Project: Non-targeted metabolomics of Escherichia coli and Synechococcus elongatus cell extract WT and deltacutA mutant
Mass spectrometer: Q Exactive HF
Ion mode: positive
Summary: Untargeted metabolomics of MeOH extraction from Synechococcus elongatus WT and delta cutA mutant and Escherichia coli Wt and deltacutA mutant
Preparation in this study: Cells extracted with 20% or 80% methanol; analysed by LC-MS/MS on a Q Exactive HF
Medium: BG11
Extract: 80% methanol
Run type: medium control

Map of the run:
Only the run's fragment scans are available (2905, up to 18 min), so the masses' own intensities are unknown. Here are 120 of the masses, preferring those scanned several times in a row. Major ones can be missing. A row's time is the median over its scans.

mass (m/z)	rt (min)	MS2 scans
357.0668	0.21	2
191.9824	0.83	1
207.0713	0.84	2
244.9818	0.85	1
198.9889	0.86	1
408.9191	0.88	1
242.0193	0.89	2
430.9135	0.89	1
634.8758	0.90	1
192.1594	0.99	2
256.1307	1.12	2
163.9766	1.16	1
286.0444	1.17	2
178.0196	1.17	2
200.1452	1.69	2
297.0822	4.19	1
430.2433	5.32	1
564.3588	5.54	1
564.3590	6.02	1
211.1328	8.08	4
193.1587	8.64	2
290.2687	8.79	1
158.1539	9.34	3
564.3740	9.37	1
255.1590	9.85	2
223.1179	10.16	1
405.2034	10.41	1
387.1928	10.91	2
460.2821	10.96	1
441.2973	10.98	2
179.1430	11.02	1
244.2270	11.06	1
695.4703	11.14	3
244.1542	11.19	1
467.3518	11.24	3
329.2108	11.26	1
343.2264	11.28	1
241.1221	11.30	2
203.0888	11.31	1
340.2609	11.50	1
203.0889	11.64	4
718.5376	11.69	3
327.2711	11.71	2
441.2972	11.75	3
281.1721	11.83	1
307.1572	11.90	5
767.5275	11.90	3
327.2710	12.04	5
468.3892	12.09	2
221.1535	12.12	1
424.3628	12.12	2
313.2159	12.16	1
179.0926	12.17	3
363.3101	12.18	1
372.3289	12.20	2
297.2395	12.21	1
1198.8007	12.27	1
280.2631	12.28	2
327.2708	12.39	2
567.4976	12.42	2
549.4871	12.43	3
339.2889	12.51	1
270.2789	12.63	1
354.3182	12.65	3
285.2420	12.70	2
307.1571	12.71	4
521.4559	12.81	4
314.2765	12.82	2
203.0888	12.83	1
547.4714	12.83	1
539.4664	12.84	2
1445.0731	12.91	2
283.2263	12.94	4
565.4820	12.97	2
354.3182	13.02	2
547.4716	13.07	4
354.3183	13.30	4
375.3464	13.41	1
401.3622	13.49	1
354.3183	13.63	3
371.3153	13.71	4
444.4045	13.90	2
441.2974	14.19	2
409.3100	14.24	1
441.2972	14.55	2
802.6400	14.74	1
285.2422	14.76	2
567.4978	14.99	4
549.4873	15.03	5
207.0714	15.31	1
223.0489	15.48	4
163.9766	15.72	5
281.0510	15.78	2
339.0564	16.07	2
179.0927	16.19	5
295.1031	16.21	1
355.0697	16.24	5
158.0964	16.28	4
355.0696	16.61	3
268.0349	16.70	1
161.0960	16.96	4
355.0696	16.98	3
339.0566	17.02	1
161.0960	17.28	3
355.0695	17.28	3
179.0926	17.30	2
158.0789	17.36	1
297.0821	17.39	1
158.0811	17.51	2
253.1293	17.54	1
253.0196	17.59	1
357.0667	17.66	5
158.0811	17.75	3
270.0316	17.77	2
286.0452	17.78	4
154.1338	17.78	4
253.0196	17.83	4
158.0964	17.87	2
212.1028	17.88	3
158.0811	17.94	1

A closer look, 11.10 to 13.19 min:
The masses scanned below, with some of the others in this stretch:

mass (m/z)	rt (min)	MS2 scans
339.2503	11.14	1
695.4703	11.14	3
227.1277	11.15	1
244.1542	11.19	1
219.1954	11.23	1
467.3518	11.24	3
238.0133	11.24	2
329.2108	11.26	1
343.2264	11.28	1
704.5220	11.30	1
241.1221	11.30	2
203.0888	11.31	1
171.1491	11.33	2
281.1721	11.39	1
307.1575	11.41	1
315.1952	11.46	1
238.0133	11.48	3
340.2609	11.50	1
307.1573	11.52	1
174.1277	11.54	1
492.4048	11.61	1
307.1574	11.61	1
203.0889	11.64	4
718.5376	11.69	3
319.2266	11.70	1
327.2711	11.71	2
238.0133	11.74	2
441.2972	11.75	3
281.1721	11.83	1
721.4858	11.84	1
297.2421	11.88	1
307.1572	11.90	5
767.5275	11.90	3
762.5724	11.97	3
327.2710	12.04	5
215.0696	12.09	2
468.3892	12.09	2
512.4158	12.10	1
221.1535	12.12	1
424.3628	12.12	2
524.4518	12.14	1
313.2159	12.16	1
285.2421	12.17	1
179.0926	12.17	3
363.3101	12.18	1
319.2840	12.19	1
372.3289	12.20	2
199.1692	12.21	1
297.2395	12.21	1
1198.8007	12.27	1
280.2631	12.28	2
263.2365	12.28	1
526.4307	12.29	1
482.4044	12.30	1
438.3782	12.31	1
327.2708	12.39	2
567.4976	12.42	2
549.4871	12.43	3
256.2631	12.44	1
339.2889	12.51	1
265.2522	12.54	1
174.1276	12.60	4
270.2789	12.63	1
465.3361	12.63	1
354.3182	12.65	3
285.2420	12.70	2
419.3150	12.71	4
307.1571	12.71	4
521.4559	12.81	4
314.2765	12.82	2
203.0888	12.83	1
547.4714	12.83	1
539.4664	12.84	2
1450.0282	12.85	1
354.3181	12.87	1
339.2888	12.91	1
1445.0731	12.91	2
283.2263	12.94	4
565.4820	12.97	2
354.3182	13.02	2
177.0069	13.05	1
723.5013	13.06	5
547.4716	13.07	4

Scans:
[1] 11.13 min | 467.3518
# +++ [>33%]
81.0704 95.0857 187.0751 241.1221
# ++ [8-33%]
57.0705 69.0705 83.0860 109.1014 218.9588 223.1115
C31H47O3+; most likely C31H46O3 as [M+H]+. No structure assigned.
Structure candidates for C31H46O3 [M+H]+, most likely first: 18% Phytonadione epoxide, (E,2S,3R)-, CC(=CCC12OC1(C)C(=O)c1ccccc1C2=O)CCCC(C)CCCC(C)CCCC(C)C; 9% omega-hydroxyphylloquinone, CC(=CCC1=C(C)C(=O)c2ccccc2C1=O)CCCC(C)CCCC(C)CCCC(C)CO; 6% CC(=CCC1=C(C)C(=O)c2ccccc2C1=O)CC(O)CC(C)CCCC(C)CCCC(C)C; 67% something else
Peak formulas, by exact mass: 57.0705 C4H9+; 69.0705 C5H9+; 81.0704 C6H9+; 83.0860 C6H11+; 95.0857 C7H11+; 109.1014 C8H13+; 187.0751 C12H11O2+; 223.1115 C16H15O+; 241.1221 C16H17O2+

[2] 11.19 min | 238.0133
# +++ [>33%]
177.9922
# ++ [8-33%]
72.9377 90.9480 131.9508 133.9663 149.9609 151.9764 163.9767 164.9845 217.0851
Reads as inorganic or metal-containing ion.

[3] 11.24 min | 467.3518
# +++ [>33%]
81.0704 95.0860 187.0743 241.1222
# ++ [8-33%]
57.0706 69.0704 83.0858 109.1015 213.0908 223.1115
C31H47O3+; most likely C31H46O3 as [M+H]+. No structure assigned. Likely class: Prenol lipids.
Structure candidates for C31H46O3 [M+H]+, most likely first: 18% Phytonadione epoxide, (E,2S,3R)-, CC(=CCC12OC1(C)C(=O)c1ccccc1C2=O)CCCC(C)CCCC(C)CCCC(C)C; 9% omega-hydroxyphylloquinone, CC(=CCC1=C(C)C(=O)c2ccccc2C1=O)CCCC(C)CCCC(C)CCCC(C)CO; 6% CC(=CCC1=C(C)C(=O)c2ccccc2C1=O)CC(O)CC(C)CCCC(C)CCCC(C)C; 67% something else
Peak formulas, by exact mass: 57.0706 C4H9+; 69.0704 C5H9+; 81.0704 C6H9+; 83.0858 C6H11+; 95.0860 C7H11+; 109.1015 C8H13+; 213.0908 C14H13O2+; 223.1115 C16H15O+; 241.1222 C16H17O2+

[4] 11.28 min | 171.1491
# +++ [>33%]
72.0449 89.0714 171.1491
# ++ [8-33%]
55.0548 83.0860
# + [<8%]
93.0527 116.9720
C9H19N2O+; most likely C9H18N2O as [M+H]+. No structure assigned.
Structure candidates for C9H18N2O [M+H]+, most likely first: 28% 3-Cyclohexyl-1,1-dimethylurea, CN(C)C(=O)NC1CCCCC1; 72% something else
Peak formulas, by exact mass: 55.0548 C4H7+ (C5H12N2O lost); 72.0449 C3H6NO+ (C6H13N lost); 83.0860 C6H11+ (C3H8N2O lost); 89.0714 C3H9N2O+ (C6H10 lost); 171.1491 C9H19N2O+ (precursor)

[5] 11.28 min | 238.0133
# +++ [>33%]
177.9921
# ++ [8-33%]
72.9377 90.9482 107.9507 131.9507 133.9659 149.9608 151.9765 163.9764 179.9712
Reads as inorganic or metal-containing ion.

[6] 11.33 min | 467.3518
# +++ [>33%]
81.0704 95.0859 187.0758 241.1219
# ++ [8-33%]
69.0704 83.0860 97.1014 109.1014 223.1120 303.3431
C31H47O3+; most likely C31H46O3 as [M+H]+. No structure assigned.
Structure candidates for C31H46O3 [M+H]+, most likely first: 18% Phytonadione epoxide, (E,2S,3R)-, CC(=CCC12OC1(C)C(=O)c1ccccc1C2=O)CCCC(C)CCCC(C)CCCC(C)C; 9% omega-hydroxyphylloquinone, CC(=CCC1=C(C)C(=O)c2ccccc2C1=O)CCCC(C)CCCC(C)CCCC(C)CO; 6% CC(=CCC1=C(C)C(=O)c2ccccc2C1=O)CC(O)CC(C)CCCC(C)CCCC(C)C; 67% something else
Peak formulas, by exact mass: 69.0704 C5H9+; 81.0704 C6H9+; 83.0860 C6H11+; 95.0859 C7H11+; 97.1014 C7H13+; 109.1014 C8H13+; 187.0758 C12H11O2+; 223.1120 C16H15O+

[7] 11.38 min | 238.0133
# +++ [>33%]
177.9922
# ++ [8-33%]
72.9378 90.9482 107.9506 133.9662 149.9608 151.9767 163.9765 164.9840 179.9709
Reads as inorganic or metal-containing ion.

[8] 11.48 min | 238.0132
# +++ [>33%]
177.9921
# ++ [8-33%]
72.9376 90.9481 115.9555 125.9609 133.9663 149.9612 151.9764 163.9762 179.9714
Reads as inorganic or metal-containing ion.

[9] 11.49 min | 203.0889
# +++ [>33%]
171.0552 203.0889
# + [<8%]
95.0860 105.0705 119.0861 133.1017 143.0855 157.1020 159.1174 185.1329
Small ions: 157.1020 C12H13+, 119.0861 C9H11+, 105.0705 C8H9+. No formula scored well. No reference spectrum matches.

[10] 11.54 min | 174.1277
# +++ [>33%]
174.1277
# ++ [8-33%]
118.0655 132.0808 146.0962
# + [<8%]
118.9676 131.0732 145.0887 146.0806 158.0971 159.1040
Likely 2,2,4-Trimethyl-1,2-dihydroquinoline, CC1=CC(C)(C)Nc2ccccc21 (C12H15N, [M+H]+). Likely class: Quinolines and derivatives.
Structure candidates for C12H15N [M+H]+, most likely first: 84% 2,2,4-Trimethyl-1,2-dihydroquinoline, CC1=CC(C)(C)Nc2ccccc21; 16% something else
Peak formulas, by exact mass: 118.0655 C8H8N+ (C4H8 lost); 131.0732 C9H9N+•; 132.0808 C9H10N+ (C3H6 lost); 145.0887 C10H11N+•; 146.0962 C10H12N+ (C2H4 lost); 158.0971 C11H12N+ (CH4 lost); 159.1040 C11H13N+•; 174.1277 C12H16N+ (precursor)

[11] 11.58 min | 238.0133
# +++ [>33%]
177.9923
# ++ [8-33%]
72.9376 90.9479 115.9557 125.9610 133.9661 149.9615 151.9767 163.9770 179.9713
Reads as inorganic or metal-containing ion.

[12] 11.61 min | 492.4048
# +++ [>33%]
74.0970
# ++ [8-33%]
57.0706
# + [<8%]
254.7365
Ion formula probably C30H54NO4+.
Peak formulas, by exact mass: 57.0706 C4H9+

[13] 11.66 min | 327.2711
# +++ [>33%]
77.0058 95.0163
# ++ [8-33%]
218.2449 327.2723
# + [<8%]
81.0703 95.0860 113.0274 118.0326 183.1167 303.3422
Small ions: 95.0860 C7H11+, 81.0703 C6H9+. No formula scored well. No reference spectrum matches.

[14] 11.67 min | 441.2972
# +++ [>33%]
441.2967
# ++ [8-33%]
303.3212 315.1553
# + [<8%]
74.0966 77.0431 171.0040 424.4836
Ion formula C26H42NaO4+; adduct and structure open. Another ion of the same compound would help confirm this.

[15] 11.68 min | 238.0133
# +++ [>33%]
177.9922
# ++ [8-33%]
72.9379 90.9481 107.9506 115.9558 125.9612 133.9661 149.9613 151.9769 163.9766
Reads as inorganic or metal-containing ion.

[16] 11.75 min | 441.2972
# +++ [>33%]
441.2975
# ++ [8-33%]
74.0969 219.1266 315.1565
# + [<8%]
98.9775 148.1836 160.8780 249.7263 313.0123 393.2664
Ion formula probably C26H42NaO4+.

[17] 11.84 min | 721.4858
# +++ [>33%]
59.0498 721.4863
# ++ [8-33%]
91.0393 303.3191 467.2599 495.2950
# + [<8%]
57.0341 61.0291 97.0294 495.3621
Small ions: 91.0393 C3H7O3+, 61.0291 C2H5O2+, 59.0498 C3H7O+, 57.0341 C3H5O+. No formula scored well. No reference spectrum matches.

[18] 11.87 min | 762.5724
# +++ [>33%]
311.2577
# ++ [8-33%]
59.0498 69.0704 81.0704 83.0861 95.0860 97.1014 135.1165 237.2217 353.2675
Small ions: 97.1014 C7H13+, 95.0860 C7H11+, 83.0861 C6H11+, 81.0704 C6H9+, 69.0704 C5H9+, 59.0498 C3H7O+. No formula scored well. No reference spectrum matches.

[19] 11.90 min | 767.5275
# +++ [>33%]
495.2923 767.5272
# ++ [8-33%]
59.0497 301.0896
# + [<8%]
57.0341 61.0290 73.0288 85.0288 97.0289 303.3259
Small ions: 97.0289 C5H5O2+, 85.0288 C4H5O2+, 73.0288 C3H5O2+, 61.0290 C2H5O2+, 59.0497 C3H7O+, 57.0341 C3H5O+. No formula scored well. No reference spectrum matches.

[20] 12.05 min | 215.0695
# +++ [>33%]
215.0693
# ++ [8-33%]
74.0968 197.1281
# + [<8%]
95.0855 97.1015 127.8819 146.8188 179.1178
Small ions: 95.0855 C7H11+, 74.0968 C4H12N+. No formula scored well. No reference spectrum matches.

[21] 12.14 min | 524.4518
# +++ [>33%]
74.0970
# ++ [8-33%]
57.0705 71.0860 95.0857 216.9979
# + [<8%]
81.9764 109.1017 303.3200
Small ions: 109.1017 C8H13+, 95.0857 C7H11+, 74.0970 C4H12N+, 71.0860 C5H11+, 57.0705 C4H9+. No formula scored well. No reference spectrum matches.

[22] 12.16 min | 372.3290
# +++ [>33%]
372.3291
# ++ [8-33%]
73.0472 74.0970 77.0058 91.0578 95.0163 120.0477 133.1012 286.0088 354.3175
Small ions: 133.1012 C10H13+, 74.0970 C4H12N+. No formula scored well. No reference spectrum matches.

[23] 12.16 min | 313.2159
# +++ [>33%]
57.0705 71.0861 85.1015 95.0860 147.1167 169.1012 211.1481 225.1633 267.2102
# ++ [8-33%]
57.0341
Ion formula C21H29O2+; adduct and structure open. Likely class: Prenol lipids.
Peak formulas, by exact mass: 57.0341 C3H5O+; 57.0705 C4H9+; 71.0861 C5H11+; 85.1015 C6H13+; 95.0860 C7H11+; 147.1167 C11H15+ (C10H14O2 lost); 169.1012 C13H13+ (C8H16O2 lost); 211.1481 C16H19+ (C5H10O2 lost)

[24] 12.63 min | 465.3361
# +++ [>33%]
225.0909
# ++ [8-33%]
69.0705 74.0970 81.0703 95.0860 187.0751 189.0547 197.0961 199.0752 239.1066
Ion formula probably C31H45O3+.
Structure candidates, most likely first: 10% CC(C)=CCCC(C)CCCC(C)CCCC(C)=CCC12OC1(C)C(=O)c1ccccc1C2=O as [M+H]+ (in silico); 3% CC(=CC(O)C12OC1(C)C(=O)c1ccccc1C2=O)CCCC(C)CCCC(C)CCCC(C)C as [M+H-H2O]+; 87% something else
Peak formulas, by exact mass: 69.0705 C5H9+; 81.0703 C6H9+; 95.0860 C7H11+; 187.0751 C12H11O2+; 189.0547 C11H9O3+; 197.0961 C14H13O+; 199.0752 C13H11O2+; 225.0909 C15H13O2+; 239.1066 C16H15O2+

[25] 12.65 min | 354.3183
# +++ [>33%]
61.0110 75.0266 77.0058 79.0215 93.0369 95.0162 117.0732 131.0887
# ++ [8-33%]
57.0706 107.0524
No formula scored well. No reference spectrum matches.

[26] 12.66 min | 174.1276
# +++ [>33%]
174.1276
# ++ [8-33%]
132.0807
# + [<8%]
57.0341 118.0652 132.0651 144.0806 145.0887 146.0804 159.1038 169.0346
Likely 2,2,4-Trimethyl-1,2-dihydroquinoline, CC1=CC(C)(C)Nc2ccccc21 (C12H15N, [M+H]+).
Structure candidates for C12H15N [M+H]+, most likely first: 81% 2,2,4-Trimethyl-1,2-dihydroquinoline, CC1=CC(C)(C)Nc2ccccc21; 19% something else
Peak formulas, by exact mass: 118.0652 C8H8N+ (C4H8 lost); 132.0807 C9H10N+ (C3H6 lost); 144.0806 C10H10N+ (C2H6 lost); 145.0887 C10H11N+•; 159.1038 C11H13N+•; 174.1276 C12H16N+ (precursor)

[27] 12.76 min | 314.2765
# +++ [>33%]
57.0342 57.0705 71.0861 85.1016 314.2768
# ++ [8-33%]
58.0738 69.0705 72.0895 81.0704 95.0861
Likely the lipid MG 16:0 (C19H38O4, [M+H-H2O]+). The selected precursor is its M+1 isotope peak.

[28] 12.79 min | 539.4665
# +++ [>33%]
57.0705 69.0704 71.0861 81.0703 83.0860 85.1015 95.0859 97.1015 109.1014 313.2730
C33H63O5+; most likely C33H62O5 as [M+H]+. No structure assigned. Likely class: Glycerolipids.
Peak formulas, by exact mass: 57.0705 C4H9+; 69.0704 C5H9+; 71.0861 C5H11+; 81.0703 C6H9+; 83.0860 C6H11+; 85.1015 C6H13+; 95.0859 C7H11+; 97.1015 C7H13+; 109.1014 C8H13+

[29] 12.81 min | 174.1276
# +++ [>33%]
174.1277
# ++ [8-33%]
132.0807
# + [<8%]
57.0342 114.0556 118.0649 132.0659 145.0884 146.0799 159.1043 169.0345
Likely 2,2,4-Trimethyl-1,2-dihydroquinoline, CC1=CC(C)(C)Nc2ccccc21 (C12H15N, [M+H]+).
Structure candidates for C12H15N [M+H]+, most likely first: 80% 2,2,4-Trimethyl-1,2-dihydroquinoline, CC1=CC(C)(C)Nc2ccccc21; 20% something else
Peak formulas, by exact mass: 118.0649 C8H8N+ (C4H8 lost); 132.0807 C9H10N+ (C3H6 lost); 145.0884 C10H11N+•; 159.1043 C11H13N+•; 174.1277 C12H16N+ (precursor)

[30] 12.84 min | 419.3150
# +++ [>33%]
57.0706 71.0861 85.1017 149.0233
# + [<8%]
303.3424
Small ions: 149.0233 C8H5O3+, 85.1017 C6H13+, 71.0861 C5H11+. Commonly read as 149.0233 (phthalate), though other structures fit. No formula scored well. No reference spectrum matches.

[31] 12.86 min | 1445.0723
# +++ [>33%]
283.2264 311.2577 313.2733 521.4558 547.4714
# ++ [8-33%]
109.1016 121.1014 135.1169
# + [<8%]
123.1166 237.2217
Small ions: 135.1169 C10H15+, 121.1014 C9H13+, 109.1016 C8H13+. No formula scored well. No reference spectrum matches.

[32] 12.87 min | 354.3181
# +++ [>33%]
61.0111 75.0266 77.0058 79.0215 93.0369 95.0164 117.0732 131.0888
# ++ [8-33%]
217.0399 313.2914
No formula scored well. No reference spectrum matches.

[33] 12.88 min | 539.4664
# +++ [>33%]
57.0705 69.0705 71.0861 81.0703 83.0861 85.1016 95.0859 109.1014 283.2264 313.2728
C33H63O5+; most likely C33H62O5 as [M+H]+. No structure assigned.
Peak formulas, by exact mass: 57.0705 C4H9+; 69.0705 C5H9+; 71.0861 C5H11+; 81.0703 C6H9+; 83.0861 C6H11+; 85.1016 C6H13+; 95.0859 C7H11+; 109.1014 C8H13+

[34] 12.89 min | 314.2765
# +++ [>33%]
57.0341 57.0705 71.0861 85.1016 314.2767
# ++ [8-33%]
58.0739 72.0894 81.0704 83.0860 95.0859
A weak lead: MG 16:0, C19H38O4, [M+H-H2O]+. The selected precursor is its M+1 isotope peak.

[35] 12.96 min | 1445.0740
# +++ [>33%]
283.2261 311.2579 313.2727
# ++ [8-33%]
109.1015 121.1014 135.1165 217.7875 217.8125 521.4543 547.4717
Small ions: 121.1014 C9H13+, 109.1015 C8H13+. No formula scored well. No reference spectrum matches.

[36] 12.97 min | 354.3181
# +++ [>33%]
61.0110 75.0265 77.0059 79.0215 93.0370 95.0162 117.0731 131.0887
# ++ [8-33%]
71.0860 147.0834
Small ions: 71.0860 C5H11+. No formula scored well. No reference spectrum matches.

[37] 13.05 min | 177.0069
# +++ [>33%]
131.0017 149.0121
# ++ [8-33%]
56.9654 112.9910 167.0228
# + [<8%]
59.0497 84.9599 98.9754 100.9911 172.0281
Reads as calcium adduct ion (CaC4H9O5+).

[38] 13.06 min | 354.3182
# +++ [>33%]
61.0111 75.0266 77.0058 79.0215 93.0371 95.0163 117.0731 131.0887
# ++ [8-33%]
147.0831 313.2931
No formula scored well. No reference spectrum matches.

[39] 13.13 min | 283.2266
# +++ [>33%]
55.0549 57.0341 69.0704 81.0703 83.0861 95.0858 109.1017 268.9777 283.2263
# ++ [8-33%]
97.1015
Ion formula C17H31O3+; adduct and structure open. Likely class: Glycerolipids.
Peak formulas, by exact mass: 55.0549 C4H7+; 57.0341 C3H5O+; 69.0704 C5H9+; 81.0703 C6H9+; 83.0861 C6H11+; 95.0858 C7H11+ (C10H20O3 lost); 97.1015 C7H13+ (C10H18O3 lost); 109.1017 C8H13+ (C9H18O3 lost); 283.2263 C17H31O3+ (precursor)

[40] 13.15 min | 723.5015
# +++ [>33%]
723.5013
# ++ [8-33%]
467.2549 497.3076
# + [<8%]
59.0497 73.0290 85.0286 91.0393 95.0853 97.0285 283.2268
Small ions: 97.0285 C5H5O2+, 95.0853 C7H11+, 91.0393 C3H7O3+, 85.0286 C4H5O2+, 73.0290 C3H5O2+, 59.0497 C3H7O+. No formula scored well. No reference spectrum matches.

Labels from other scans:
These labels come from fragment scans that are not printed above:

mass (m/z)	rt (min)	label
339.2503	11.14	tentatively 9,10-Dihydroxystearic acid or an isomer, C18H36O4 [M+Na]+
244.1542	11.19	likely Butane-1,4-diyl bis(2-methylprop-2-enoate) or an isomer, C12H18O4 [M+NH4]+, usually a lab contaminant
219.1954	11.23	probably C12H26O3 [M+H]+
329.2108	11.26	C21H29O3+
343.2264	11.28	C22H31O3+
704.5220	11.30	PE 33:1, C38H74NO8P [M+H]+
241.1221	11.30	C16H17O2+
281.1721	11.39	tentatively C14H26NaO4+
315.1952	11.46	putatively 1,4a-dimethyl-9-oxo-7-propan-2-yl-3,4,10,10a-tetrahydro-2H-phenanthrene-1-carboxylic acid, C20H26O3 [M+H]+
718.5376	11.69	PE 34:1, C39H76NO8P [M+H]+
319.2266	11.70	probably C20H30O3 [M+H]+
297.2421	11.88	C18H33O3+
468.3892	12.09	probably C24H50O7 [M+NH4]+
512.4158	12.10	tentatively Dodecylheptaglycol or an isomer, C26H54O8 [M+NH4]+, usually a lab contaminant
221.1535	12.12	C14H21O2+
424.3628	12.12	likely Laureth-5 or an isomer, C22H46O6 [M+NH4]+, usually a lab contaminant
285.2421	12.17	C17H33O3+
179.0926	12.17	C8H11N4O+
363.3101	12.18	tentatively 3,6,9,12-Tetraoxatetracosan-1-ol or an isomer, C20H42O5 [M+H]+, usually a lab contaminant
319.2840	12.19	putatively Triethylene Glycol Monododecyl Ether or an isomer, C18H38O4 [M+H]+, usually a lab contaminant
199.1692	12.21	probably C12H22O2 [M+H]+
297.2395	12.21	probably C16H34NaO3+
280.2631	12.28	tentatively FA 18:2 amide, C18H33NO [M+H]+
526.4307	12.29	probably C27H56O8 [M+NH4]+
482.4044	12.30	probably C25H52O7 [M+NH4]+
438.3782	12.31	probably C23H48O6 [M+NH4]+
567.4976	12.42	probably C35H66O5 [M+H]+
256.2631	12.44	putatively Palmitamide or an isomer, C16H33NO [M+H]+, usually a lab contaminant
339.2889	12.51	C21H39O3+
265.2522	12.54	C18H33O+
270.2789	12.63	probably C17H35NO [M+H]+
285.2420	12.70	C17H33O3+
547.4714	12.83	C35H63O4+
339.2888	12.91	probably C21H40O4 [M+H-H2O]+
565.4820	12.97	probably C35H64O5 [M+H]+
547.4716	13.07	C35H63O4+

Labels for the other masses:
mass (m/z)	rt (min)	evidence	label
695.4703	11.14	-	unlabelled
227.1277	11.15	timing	probably [M+H]+ of the molecule that gives 244.1542 (likely Butane-1,4-diyl bis(2-methylprop-2-enoate) or an isomer), usually a lab contaminant
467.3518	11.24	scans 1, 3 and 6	probably C31H46O3 [M+H]+
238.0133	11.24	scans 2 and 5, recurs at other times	probably an inorganic or metal-containing ion (perhaps background, or a peak's tail)
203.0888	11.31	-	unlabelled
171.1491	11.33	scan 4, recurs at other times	probably C9H18N2O [M+H]+ (perhaps background, or a peak's tail)
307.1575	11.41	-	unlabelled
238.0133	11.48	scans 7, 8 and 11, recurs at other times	probably an inorganic or metal-containing ion (perhaps background, or a peak's tail)
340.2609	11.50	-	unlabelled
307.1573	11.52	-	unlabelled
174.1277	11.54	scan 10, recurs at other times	likely 2,2,4-Trimethyl-1,2-dihydroquinoline, C12H15N [M+H]+, usually a lab contaminant (perhaps background, or a peak's tail)
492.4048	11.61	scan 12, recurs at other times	tentatively C30H54NO4+ (perhaps background, or a peak's tail)
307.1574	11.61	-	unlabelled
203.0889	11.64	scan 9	unlabelled
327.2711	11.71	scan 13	unlabelled
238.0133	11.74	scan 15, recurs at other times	probably an inorganic or metal-containing ion (perhaps background, or a peak's tail)
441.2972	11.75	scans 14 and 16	probably C26H42NaO4+
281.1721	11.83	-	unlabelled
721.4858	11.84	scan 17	unlabelled
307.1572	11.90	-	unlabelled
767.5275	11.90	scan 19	unlabelled
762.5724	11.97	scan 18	unlabelled
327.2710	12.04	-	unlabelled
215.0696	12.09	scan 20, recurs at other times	unlabelled (perhaps background, or a peak's tail)
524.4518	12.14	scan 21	unlabelled
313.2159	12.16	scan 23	C21H29O2+
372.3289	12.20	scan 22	unlabelled
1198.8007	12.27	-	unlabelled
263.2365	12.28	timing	probably [M+H-NH3]+ of the molecule that gives 280.2631 (tentatively FA 18:2 amide)
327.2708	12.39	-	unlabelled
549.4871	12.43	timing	probably [M+H-H2O]+ of the molecule that gives 567.4976 (C35H66O5)
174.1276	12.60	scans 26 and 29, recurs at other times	likely 2,2,4-Trimethyl-1,2-dihydroquinoline, C12H15N [M+H]+, usually a lab contaminant (perhaps background, or a peak's tail)
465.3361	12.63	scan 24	tentatively C31H45O3+
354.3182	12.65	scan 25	unlabelled
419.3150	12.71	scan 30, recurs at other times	unlabelled (perhaps background, or a peak's tail)
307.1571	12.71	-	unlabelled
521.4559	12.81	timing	probably [M+H-H2O]+ of the molecule that gives 539.4664 (C33H62O5)
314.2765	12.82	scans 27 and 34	perhaps an isotope peak of C19H37O3+
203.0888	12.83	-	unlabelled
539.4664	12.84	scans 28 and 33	probably C33H62O5 [M+H]+
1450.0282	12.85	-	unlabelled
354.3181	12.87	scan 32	unlabelled
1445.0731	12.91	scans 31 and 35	unlabelled
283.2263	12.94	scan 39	C17H31O3+
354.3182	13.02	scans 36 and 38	unlabelled
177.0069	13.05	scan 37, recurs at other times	probably a calcium adduct ion (perhaps background, or a peak's tail)
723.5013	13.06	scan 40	unlabelled

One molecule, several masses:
- At 11.19 min, 2 masses probably come from one molecule, likely Butane-1,4-diyl bis(2-methylprop-2-enoate) or an isomer (C12H18O4), usually a lab contaminant: 244.1542 [M+NH4]+ and 227.1277 [M+H]+.
- At 12.28 min, 2 masses probably come from one molecule, tentatively FA 18:2 amide (C18H33NO): 280.2631 [M+H]+ and 263.2365 [M+H-NH3]+.
- At 12.42 min, 2 masses probably come from one molecule, C35H66O5: 567.4976 [M+H]+ and 549.4871 [M+H-H2O]+.
- At 12.84 min, 2 masses probably come from one molecule, C33H62O5: 539.4664 [M+H]+ and 521.4559 [M+H-H2O]+.